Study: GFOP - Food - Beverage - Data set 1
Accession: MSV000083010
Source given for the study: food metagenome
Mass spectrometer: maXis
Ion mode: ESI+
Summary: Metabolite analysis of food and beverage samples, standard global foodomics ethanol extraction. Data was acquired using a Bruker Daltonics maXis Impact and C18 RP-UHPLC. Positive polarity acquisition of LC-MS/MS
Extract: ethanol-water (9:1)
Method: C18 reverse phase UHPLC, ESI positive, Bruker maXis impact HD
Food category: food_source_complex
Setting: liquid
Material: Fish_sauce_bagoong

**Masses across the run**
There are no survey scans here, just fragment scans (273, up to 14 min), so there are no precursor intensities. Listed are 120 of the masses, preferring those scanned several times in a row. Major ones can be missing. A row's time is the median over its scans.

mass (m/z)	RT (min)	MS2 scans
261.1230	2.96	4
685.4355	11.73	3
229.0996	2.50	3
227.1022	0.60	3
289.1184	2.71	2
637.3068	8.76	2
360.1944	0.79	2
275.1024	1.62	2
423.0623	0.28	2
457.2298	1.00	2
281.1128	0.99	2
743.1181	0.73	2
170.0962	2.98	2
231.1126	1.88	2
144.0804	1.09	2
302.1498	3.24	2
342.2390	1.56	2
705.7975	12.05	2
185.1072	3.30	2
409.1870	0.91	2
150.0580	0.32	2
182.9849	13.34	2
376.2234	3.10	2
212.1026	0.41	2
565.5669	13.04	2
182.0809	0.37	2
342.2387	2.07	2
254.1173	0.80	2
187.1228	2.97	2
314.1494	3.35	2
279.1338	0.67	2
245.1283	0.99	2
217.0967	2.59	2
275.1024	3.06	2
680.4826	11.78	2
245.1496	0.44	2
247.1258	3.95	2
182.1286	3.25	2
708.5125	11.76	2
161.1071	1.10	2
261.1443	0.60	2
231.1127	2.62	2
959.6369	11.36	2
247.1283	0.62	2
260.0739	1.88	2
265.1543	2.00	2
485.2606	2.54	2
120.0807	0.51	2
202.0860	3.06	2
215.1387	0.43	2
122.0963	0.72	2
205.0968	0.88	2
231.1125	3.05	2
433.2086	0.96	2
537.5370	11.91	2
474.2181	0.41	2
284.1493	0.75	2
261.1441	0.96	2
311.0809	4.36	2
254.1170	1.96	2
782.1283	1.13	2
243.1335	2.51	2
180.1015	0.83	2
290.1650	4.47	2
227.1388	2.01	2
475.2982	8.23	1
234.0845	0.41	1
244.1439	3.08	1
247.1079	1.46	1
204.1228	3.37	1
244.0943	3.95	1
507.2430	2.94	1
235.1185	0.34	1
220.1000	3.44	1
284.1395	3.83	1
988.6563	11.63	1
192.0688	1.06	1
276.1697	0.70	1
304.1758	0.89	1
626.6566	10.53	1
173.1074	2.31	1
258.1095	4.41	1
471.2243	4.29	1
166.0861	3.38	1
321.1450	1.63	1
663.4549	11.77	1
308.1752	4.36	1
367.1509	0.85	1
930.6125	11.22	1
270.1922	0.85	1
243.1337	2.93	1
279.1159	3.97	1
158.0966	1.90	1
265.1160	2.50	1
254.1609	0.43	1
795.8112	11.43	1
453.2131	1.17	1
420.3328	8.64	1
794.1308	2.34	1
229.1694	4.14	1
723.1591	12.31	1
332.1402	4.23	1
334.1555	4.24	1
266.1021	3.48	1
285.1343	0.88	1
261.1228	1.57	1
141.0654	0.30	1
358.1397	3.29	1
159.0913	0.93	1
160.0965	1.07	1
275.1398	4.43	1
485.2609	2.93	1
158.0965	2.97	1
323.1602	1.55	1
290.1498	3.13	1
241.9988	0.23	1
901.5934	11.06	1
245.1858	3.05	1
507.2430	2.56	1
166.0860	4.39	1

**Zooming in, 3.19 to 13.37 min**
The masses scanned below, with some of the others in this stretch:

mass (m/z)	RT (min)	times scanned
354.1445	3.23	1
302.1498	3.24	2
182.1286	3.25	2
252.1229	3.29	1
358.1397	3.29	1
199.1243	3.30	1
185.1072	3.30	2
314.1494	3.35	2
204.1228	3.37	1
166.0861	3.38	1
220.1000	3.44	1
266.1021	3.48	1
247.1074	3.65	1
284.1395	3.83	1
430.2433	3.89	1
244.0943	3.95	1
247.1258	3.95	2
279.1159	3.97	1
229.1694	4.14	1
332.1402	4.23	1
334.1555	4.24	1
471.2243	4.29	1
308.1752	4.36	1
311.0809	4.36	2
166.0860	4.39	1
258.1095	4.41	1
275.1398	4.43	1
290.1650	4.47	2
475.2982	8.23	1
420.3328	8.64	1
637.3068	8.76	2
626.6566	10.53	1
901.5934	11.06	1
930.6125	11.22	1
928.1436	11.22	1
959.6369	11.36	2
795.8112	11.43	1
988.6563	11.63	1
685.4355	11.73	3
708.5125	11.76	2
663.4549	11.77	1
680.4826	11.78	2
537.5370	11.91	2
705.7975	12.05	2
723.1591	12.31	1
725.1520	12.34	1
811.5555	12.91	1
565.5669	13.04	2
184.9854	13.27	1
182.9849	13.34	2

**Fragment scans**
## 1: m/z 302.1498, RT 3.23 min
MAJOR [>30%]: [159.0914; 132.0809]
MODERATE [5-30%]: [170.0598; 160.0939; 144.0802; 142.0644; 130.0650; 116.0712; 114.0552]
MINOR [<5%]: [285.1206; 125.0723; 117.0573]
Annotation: [M+H]+ of C16H19N3O3. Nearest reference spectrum trp-pro, [nH]1cc(CC(N)C(=O)N2CCCC2C(=O)O)c2ccccc12; the fit is partial, so an isomer is as likely.
Peaks:
132.0809 C9H10N+
144.0802 C10H10N+
159.0914 C10H11N2+
170.0598 C11H8NO+

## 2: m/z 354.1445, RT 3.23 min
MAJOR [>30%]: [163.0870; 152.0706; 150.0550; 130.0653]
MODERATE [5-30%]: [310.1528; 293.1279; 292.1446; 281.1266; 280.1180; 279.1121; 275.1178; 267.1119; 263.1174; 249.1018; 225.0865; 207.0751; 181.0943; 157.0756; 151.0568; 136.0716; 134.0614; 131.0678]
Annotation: C19H20N3O4+; most likely C19H19N3O4 as [M+H]+. No structure assigned.
Peaks:
130.0653 C9H8N+
136.0716 C3H10N3O3+
150.0550 C8H8NO2+
152.0706 C8H10NO2+
157.0756 C10H9N2+
163.0870 C9H11N2O+
225.0865 C10H13N2O4+
249.1018 C16H13N2O+
263.1174 C17H15N2O+ (C2H5NO3 lost)
267.1119 C16H15N2O2+ (C3H5NO2 lost)
275.1178 C18H15N2O+ (CH5NO3 lost)
279.1121 C17H15N2O2+ (C2H5NO2 lost)
292.1446 C18H18N3O+ (CH2O3 lost)
293.1279 C18H17N2O2+ (CH3NO2 lost)
Chance of each structure for C19H19N3O4 [M+H]+:
Cc1ncc(CO)c(C2NC(C(=O)O)Cc3c2[nH]c2ccccc32)c1O (46%)
Cc1ncc(CO)c(C=NC(Cc2c[nH]c3ccccc23)C(=O)O)c1O (9%)
O=C(O)C1=CC(=CC=NC(Cc2c[nH]c3ccccc23)C(=O)O)CCN1 (3%)
something else (42%)

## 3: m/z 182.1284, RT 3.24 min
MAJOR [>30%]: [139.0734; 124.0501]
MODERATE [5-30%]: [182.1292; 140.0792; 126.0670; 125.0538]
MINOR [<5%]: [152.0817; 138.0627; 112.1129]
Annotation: C9H16N3O+; most likely C9H15N3O as [M+H]+. No structure assigned.
Peaks:
112.1129 C7H14N+ (C2H2N2O lost)
124.0501 C5H6N3O+ (C4H10 lost)
126.0670 C5H8N3O+ (C4H8 lost)
139.0734 C6H9N3O+•
182.1292 precursor

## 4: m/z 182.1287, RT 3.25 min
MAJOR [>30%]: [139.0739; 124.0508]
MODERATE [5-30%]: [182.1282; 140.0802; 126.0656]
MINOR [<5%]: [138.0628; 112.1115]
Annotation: C9H16N3O+; most likely C9H15N3O as [M+H]+. No structure assigned.
Peaks:
124.0508 C5H6N3O+ (C4H10 lost)
126.0656 C5H8N3O+ (C4H8 lost)
139.0739 C6H9N3O+•
182.1282 precursor

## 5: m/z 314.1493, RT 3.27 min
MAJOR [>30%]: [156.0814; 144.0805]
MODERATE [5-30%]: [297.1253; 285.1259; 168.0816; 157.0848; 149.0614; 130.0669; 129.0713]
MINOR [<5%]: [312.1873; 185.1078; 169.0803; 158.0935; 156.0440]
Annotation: C17H20N3O3+; most likely C17H19N3O3 as [M+H]+. No structure assigned.
Peaks:
144.0805 C10H10N+
156.0440 C10H6NO+
156.0814 C11H10N+
168.0816 C12H10N+
185.1078 C12H13N2+
Chance of each structure for C17H19N3O3 [M+H]+:
CC1c2[nH]c3ccccc3c2CC2C(=O)N(CCO)CC(=O)N21 (21%)
something else (79%)

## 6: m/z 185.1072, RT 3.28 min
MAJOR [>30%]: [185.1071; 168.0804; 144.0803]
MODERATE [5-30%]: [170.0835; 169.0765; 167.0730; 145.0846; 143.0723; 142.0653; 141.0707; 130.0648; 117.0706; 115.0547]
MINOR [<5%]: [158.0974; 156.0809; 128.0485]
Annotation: Composition C12H13N2+; not identified further. Likely class: Harmala alkaloids.
Peaks:
115.0547 C9H7+ (C3H6N2 lost)
117.0706 C9H9+ (C3H4N2 lost)
130.0648 C9H8N+ (C3H5N lost)
141.0707 C11H9+ (CH4N2 lost)
142.0653 C10H8N+ (C2H5N lost)
143.0723 C10H9N+•
144.0803 C10H10N+ (C2H3N lost)
156.0809 C11H10N+ (CH3N lost)
167.0730 C12H9N+•
168.0804 C12H10N+ (NH3 lost)
169.0765 C11H9N2+ (CH4 lost)
170.0835 C11H10N2+•
185.1071 precursor

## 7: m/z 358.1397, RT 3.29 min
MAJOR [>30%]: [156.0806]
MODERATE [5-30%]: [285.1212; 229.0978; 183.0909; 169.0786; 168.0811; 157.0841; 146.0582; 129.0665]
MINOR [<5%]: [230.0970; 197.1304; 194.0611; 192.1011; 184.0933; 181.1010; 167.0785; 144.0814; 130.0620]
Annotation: Best ion formula, uncertain: C18H20N3O5+.
Peaks:
129.0665 C5H9N2O2+
144.0814 C10H10N+
156.0806 C11H10N+
168.0811 C12H10N+
183.0909 C12H11N2+
229.0978 C13H13N2O2+

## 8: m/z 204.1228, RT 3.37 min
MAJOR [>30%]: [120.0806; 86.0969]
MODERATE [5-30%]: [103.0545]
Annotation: Composition C9H18NO4+; not identified further.
Peaks:
86.0969 C5H12N+
103.0545 C8H7+
120.0806 C8H10N+

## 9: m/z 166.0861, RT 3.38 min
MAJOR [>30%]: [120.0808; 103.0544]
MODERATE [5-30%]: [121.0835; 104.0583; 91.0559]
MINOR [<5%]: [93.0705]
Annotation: Putatively Phenylalanine (C9H11NO2, [M+H]+): c1cccc(CC(N)C(=O)O)c1.
Peaks:
93.0705 C7H9+ (piece *Cc1ccccc1)
103.0544 C8H7+ (CH5NO2 lost)
120.0808 C8H10N+ phenylalanine immonium

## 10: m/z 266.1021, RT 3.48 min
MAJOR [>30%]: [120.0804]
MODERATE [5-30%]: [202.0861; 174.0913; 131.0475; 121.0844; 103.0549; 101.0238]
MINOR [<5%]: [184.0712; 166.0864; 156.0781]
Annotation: [M+H]+ of C13H15NO5; best candidate, uncertain: N-succinyl-phenylalanine, O=C(O)CCC(=O)NC(Cc1ccccc1)C(=O)O.
Peaks:
101.0238 C4H5O3+
103.0549 C8H7+
120.0804 C8H10N+
166.0864 C9H12NO2+
174.0913 C11H12NO+ (C2H4O4 lost)
202.0861 C12H12NO2+ (CH2O2 + H2O lost)
Chance of each structure for C13H15NO5 [M+H]+:
N-succinyl-phenylalanine, O=C(O)CCC(=O)NC(Cc1ccccc1)C(=O)O (70%)
something else (30%)

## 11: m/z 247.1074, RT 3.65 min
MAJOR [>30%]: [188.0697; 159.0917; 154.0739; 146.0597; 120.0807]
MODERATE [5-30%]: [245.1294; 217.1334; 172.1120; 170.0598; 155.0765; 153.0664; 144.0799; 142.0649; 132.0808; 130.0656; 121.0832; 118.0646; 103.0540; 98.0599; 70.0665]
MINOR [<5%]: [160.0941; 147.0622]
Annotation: N-Acetyltryptophan, CC(=O)NC(Cc1c[nH]c2ccccc12)C(=O)O; C13H14N2O3, [M+H]+. No standard was run.
Peaks:
98.0599 C5H8NO+
103.0540 C8H7+
118.0646 C8H8N+ (piece *c1c[nH]c2ccccc12)
120.0807 C8H10N+
130.0656 C9H8N+ indolylmethyl (quinolinium)
132.0808 C9H10N+ (piece *Cc1c[nH]c2ccccc12)
142.0649 C10H8N+
144.0799 C10H10N+
146.0597 C9H8NO+
153.0664 C7H9N2O2+ (C6H6O lost)
154.0739 C7H10N2O2+•
159.0917 C10H11N2+ tryptophan immonium
170.0598 C11H8NO+ (C2H7NO2 lost)
172.1120 C12H14N+ (CHNO3 lost)
188.0697 C11H10NO2+ (piece *C(Cc1c[nH]c2ccccc12)C(=O)O)
Chance of each structure for C13H14N2O3 [M+H]+:
N-Acetyltryptophan, CC(=O)NC(Cc1c[nH]c2ccccc12)C(=O)O (95%)
something else (5%)

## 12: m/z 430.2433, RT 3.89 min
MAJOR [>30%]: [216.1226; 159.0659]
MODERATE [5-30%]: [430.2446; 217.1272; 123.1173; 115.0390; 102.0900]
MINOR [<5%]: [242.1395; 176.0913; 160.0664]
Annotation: Likely COC(=O)CCC(=O)OCCN1C(C)(C)CC(OC(=O)CCC(=O)OC)CC1(C)C (C21H35NO8, [M+H]+). Likely class: Carboxylic acids and derivatives.
Peaks:
115.0390 C5H7O3+ (piece *C(=O)CCC(=O)OC)
123.1173 C9H15+
159.0659 C7H11O4+ (piece *CCOC(=O)CCC(=O)OC)
176.0913 C7H14NO4+
216.1226 C10H18NO4+
430.2446 precursor
Chance of each structure for C21H35NO8 [M+H]+:
COC(=O)CCC(=O)OCCN1C(C)(C)CC(OC(=O)CCC(=O)OC)CC1(C)C (78%)
something else (22%)

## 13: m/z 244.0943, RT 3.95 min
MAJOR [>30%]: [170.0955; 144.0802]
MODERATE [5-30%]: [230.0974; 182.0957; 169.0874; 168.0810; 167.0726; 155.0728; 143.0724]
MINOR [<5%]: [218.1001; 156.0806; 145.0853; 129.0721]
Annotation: C12H15NNaO3+; most likely C12H15NO3 as [M+Na]+. No structure assigned. This ion alone may not settle the call.
Peaks:
144.0802 C10H10N+
168.0810 C12H10N+
170.0955 C12H12N+

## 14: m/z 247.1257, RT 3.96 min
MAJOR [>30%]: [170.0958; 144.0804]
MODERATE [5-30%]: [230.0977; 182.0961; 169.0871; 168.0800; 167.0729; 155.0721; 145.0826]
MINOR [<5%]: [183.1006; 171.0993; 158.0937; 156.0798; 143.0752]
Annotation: C14H19N2S+; most likely C14H18N2S as [M+H]+. No structure assigned.
Peaks:
144.0804 C10H10N+
168.0800 C12H10N+
170.0958 C12H12N+ (C2H7NS lost)
182.0961 C13H12N+
Chance of each structure for C14H18N2S [M+H]+:
CSCCC1NCCc2c1[nH]c1ccccc21 (in silico) (15%)
something else (85%)

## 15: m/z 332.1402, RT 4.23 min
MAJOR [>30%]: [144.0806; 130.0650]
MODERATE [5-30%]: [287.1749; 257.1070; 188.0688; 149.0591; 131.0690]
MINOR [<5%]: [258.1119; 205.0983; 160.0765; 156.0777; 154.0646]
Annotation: Formula candidates: C18H23NO3P+ 0.67. If right, neutral C18H22NO3P, [M+H]+. Assuming C18H23NO3P+: assigned ions: 144.0806 C10H10N+, 130.0650 C9H8N+.

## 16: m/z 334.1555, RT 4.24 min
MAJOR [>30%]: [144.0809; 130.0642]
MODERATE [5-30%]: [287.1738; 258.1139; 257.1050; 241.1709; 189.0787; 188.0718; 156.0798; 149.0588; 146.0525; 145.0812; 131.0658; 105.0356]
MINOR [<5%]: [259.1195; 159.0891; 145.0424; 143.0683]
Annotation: [M+H]+ of C20H19N3O2; best candidate, uncertain: O=C(O)C(Cc1c[nH]c2ccccc12)NCc1c[nH]c2ccccc12. A better scan would help confirm this.
Peaks:
130.0642 C9H8N+
144.0809 C10H10N+
149.0588 C9H9O2+
156.0798 C11H10N+
Chance of each structure for C20H19N3O2 [M+H]+:
O=C(O)C(Cc1c[nH]c2ccccc12)NCc1c[nH]c2ccccc12 (55%)
something else (45%)

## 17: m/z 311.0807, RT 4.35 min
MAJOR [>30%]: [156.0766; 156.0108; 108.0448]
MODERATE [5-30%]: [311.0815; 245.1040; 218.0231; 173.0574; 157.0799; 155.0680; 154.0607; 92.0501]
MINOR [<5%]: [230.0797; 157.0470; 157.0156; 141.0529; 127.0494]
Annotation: Likely Sulfadimethoxine, COc1cc(NS(=O)(=O)c2ccc(N)cc2)nc(OC)n1 (C12H14N4O4S, [M+H]+).
Peaks:
92.0501 C6H6N+ (piece *c1ccc(N)cc1)
108.0448 C6H6NO+
127.0494 C5H7N2O2+
154.0607 C6H8N3O2+ (piece *Nc1cc(OC)nc(OC)n1)
156.0108 C6H6NO2S+ (piece *S(=O)(=O)c1ccc(N)cc1)
156.0766 C6H10N3O2+ (piece *Nc1cc(OC)nc(OC)n1)
218.0231 C6H8N3O4S+ (piece *S(=O)(=O)Nc1cc(OC)nc(OC)n1)
245.1040 C12H13N4O2+ (H2O2S lost)
311.0815 precursor
Chance of each structure for C12H14N4O4S [M+H]+:
Sulfadimethoxine, COc1cc(NS(=O)(=O)c2ccc(N)cc2)nc(OC)n1 (79%)
sulphamoprine, COc1cc(OC)nc(NS(=O)(=O)c2ccc(N)cc2)n1 (9%)
Sulfadoxine, COc1ncnc(NS(=O)(=O)c2ccc(N)cc2)c1OC (5%)
something else (7%)

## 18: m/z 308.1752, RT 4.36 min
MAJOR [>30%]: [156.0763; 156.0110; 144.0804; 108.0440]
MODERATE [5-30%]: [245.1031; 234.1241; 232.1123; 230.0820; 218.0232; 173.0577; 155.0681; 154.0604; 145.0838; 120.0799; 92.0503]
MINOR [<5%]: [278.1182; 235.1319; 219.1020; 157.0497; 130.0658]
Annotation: Best ion formula, uncertain: C19H22N3O+. This ion alone may not settle the call. Some main peaks are unassigned, so the spectrum may be mixed.

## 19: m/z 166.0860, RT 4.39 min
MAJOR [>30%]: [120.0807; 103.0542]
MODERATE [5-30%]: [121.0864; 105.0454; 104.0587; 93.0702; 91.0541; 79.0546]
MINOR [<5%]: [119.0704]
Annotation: Putatively Phenylalanine (C9H11NO2, [M+H]+): NC(Cc1ccccc1)C(=O)O.
Peaks:
79.0546 C6H7+ (piece *c1ccccc1)
91.0541 C7H7+ benzyl/tropylium
93.0702 C7H9+ (piece *Cc1ccccc1)
103.0542 C8H7+ (CH5NO2 lost)
120.0807 C8H10N+ phenylalanine immonium

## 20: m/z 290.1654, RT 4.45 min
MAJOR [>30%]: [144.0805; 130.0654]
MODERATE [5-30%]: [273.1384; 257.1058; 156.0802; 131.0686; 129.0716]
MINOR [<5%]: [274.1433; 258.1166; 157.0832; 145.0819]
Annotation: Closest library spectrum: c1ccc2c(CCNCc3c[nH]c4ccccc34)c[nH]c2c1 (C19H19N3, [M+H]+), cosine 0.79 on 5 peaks; too weak to name it. Formula candidates: C19H20N3+ 0.79. If right, neutral C19H19N3, [M+H]+. Assuming C19H20N3+: assigned ions: 273.1384 C19H17N2+, 156.0802 C11H10N+, 144.0805 C10H10N+, 130.0654 C9H8N+. Mass differences fit NH3 to 273.1384.

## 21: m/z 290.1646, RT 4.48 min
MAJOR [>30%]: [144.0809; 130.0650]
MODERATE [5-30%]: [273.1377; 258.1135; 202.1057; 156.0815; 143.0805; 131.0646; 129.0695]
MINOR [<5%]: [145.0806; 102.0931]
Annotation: C19H20N3+; most likely C19H19N3 as [M+H]+. No structure assigned.
Peaks:
129.0695 C10H9+
130.0650 C9H8N+
144.0809 C10H10N+
156.0815 C11H10N+
273.1377 C19H17N2+ (NH3 lost)

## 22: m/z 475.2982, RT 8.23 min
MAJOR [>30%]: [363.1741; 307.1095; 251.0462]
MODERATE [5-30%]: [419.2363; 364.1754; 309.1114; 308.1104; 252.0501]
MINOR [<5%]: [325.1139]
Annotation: C28H44O4P+; most likely C28H43O4P as [M+H]+. No structure assigned. Likely class: Organic phosphoric acids and derivatives.
Peaks:
251.0462 C12H12O4P+
307.1095 C16H20O4P+

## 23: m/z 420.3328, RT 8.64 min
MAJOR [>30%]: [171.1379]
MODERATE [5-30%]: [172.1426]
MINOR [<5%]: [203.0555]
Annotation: Best ion formula, uncertain: C22H46NO6+. A better scan would help confirm this.
Peaks:
171.1379 C10H19O2+

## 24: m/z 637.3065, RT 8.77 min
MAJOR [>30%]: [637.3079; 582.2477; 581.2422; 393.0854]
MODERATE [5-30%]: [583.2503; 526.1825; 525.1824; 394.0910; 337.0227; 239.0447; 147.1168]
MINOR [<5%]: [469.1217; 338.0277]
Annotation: Best ion formula, uncertain: C33H51O8P2+.
Peaks:
147.1168 C11H15+
239.0447 C4H17O7P2+
337.0227 C11H15O8P2+
393.0854 C15H23O8P2+
581.2422 C29H43O8P2+ (C4H8 lost)
637.3079 precursor
Chance of each structure for C33H50O8P2 [M+H]+:
CC(C)(C)c1ccc(OP2(=O)OCC3(CO2)COP(=O)(Oc2ccc(C(C)(C)C)cc2C(C)(C)C)OC3)c(C(C)(C)C)c1 (47%)
something else (53%)

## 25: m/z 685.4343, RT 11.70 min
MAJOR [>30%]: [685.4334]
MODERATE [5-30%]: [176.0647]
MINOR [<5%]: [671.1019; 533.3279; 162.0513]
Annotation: Best ion formula, uncertain: C42H63NaO4P+. This ion alone may not settle the call.

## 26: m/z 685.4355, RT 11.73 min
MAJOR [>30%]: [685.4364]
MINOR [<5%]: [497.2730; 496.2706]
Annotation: Best ion formula, uncertain: C42H63NaO4P+. This ion alone may not settle the call.

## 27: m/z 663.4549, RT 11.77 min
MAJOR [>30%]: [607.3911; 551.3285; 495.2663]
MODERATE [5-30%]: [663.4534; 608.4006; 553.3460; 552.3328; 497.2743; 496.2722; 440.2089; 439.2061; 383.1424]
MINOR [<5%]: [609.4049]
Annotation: [M+H]+, C42H63O4P, CC(C)(C)c1ccc(OP(=O)(Oc2ccc(C(C)(C)C)cc2C(C)(C)C)Oc2ccc(C(C)(C)C)cc2C(C)(C)C)c(C(C)(C)C)c1, Tris(2,4-di-tert-butylphenyl)phosphate [level 2].
Peaks:
495.2663 C30H40O4P+
551.3285 C34H48O4P+
607.3911 C38H56O4P+ (C4H8 lost)
608.4006 C38H57O4P+•
663.4534 precursor

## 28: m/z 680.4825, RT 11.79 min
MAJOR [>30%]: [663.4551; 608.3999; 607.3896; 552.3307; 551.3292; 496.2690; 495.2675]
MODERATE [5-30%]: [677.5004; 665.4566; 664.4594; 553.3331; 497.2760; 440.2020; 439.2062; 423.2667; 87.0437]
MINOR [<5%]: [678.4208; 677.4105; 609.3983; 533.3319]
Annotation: Elutes with scan 27, and together they fit one molecule, C42H63O4P, as [M+H]+ there and [M+NH4]+ here. The ion is then C42H67NO4P+.
Peaks:
423.2667 C24H40O4P+
551.3292 C34H48O4P+
607.3896 C38H56O4P+ (C4H11N lost)
608.3999 C38H57O4P+•
663.4551 C42H64O4P+ (NH3 lost)
664.4594 C42H65O4P+•

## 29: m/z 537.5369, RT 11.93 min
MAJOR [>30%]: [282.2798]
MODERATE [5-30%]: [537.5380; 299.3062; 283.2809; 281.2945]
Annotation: [M+H]+ of C34H68N2O2; a weak lead is N-[2-(hexadecanoylamino)ethyl]hexadecanamide, CCCCCCCCCCCCCCCC(=O)NCCNC(=O)CCCCCCCCCCCCCCC or something close to it.
Peaks:
281.2945 C18H37N2+
282.2798 C18H36NO+
299.3062 C18H39N2O+
537.5380 precursor

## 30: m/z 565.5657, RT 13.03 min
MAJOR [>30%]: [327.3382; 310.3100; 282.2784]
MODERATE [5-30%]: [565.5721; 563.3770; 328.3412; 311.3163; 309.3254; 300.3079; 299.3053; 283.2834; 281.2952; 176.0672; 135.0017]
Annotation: [M+H]+ of C36H72N2O2; a weak lead is N-[2-(hexadecanoylamino)ethyl]octadecanamide, CCCCCCCCCCCCCCCCCC(=O)NCCNC(=O)CCCCCCCCCCCCCCC or something close to it.
Peaks:
281.2952 C18H37N2+
282.2784 C18H36NO+
299.3053 C18H39N2O+
309.3254 C20H41N2+
310.3100 C20H40NO+
565.5721 precursor

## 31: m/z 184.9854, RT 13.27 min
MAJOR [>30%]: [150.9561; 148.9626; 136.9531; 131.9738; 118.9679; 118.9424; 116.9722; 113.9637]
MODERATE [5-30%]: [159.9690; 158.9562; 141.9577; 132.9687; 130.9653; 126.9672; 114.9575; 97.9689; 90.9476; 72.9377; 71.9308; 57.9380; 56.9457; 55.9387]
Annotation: Reads as inorganic or metal-containing ion.

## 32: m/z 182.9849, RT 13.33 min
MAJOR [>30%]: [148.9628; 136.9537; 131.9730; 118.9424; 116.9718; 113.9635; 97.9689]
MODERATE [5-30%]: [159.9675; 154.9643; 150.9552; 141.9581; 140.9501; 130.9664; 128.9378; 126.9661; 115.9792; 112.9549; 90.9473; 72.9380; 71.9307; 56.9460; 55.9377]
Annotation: Reads as inorganic or metal-containing ion.

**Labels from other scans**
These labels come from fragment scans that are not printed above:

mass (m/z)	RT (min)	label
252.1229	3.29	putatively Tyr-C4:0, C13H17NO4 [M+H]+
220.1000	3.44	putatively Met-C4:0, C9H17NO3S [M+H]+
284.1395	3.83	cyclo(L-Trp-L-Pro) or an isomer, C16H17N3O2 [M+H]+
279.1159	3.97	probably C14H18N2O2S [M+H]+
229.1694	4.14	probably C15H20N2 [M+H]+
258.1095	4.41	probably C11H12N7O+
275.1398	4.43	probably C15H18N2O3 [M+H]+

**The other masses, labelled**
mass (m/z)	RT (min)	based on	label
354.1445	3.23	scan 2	probably C19H19N3O4 [M+H]+
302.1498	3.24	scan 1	tentatively trp-pro or an isomer, C16H19N3O3 [M+H]+
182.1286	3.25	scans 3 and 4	probably C9H15N3O [M+H]+
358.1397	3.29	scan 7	tentatively C18H20N3O5+
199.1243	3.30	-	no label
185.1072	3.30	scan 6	C12H13N2+
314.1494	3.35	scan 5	probably C17H19N3O3 [M+H]+
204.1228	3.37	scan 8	C9H18NO4+
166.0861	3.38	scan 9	putatively Phenylalanine, C9H11NO2 [M+H]+
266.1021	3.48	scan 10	tentatively N-succinyl-phenylalanine, C13H15NO5 [M+H]+
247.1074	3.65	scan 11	N-Acetyltryptophan, C13H14N2O3 [M+H]+
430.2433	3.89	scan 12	likely COC(=O)CCC(=O)OCCN1C(C)(C)CC(OC(=O)CCC(=O)OC)CC1(C)C, C21H35NO8 [M+H]+, usually a lab contaminant
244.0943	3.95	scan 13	probably C12H15NO3 [M+Na]+
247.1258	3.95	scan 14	probably C14H18N2S [M+H]+
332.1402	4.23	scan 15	no label
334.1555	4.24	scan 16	tentatively O=C(O)C(Cc1c[nH]c2ccccc12)NCc1c[nH]c2ccccc12, C20H19N3O2 [M+H]+
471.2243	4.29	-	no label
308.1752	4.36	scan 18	tentatively C19H22N3O+ (the spectrum may be mixed)
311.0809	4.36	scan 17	likely Sulfadimethoxine, C12H14N4O4S [M+H]+, often an added standard
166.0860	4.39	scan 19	putatively Phenylalanine, C9H11NO2 [M+H]+
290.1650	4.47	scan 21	probably C19H19N3 [M+H]+
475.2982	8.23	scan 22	probably C28H43O4P [M+H]+
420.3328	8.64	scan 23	tentatively C22H46NO6+
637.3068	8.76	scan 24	tentatively C33H51O8P2+
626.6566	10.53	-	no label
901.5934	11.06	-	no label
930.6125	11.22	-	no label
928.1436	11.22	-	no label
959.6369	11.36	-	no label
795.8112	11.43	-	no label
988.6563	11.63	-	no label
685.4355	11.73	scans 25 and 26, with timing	probably [M+Na]+ of the molecule that gives 663.4549 (putatively Tris(2,4-di-tert-butylphenyl)phosphate), usually a lab contaminant
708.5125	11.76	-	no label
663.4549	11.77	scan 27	putatively Tris(2,4-di-tert-butylphenyl)phosphate, C42H63O4P [M+H]+, usually a lab contaminant
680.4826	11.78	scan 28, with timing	probably [M+NH4]+ of the molecule that gives 663.4549 (putatively Tris(2,4-di-tert-butylphenyl)phosphate), usually a lab contaminant
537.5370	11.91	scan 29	tentatively N-[2-(hexadecanoylamino)ethyl]hexadecanamide or an isomer, C34H68N2O2 [M+H]+, usually a lab contaminant
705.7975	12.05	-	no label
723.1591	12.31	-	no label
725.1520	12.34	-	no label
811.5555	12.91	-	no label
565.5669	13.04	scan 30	tentatively N-[2-(hexadecanoylamino)ethyl]octadecanamide or an isomer, C36H72N2O2 [M+H]+, usually a lab contaminant
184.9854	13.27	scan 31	probably an inorganic or metal-containing ion
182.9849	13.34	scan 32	probably an inorganic or metal-containing ion

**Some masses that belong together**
- At 11.77 min, 3 masses probably come from one molecule, putatively Tris(2,4-di-tert-butylphenyl)phosphate (C42H63O4P), usually a lab contaminant: 663.4549 [M+H]+, 685.4355 [M+Na]+ and 680.4826 [M+NH4]+.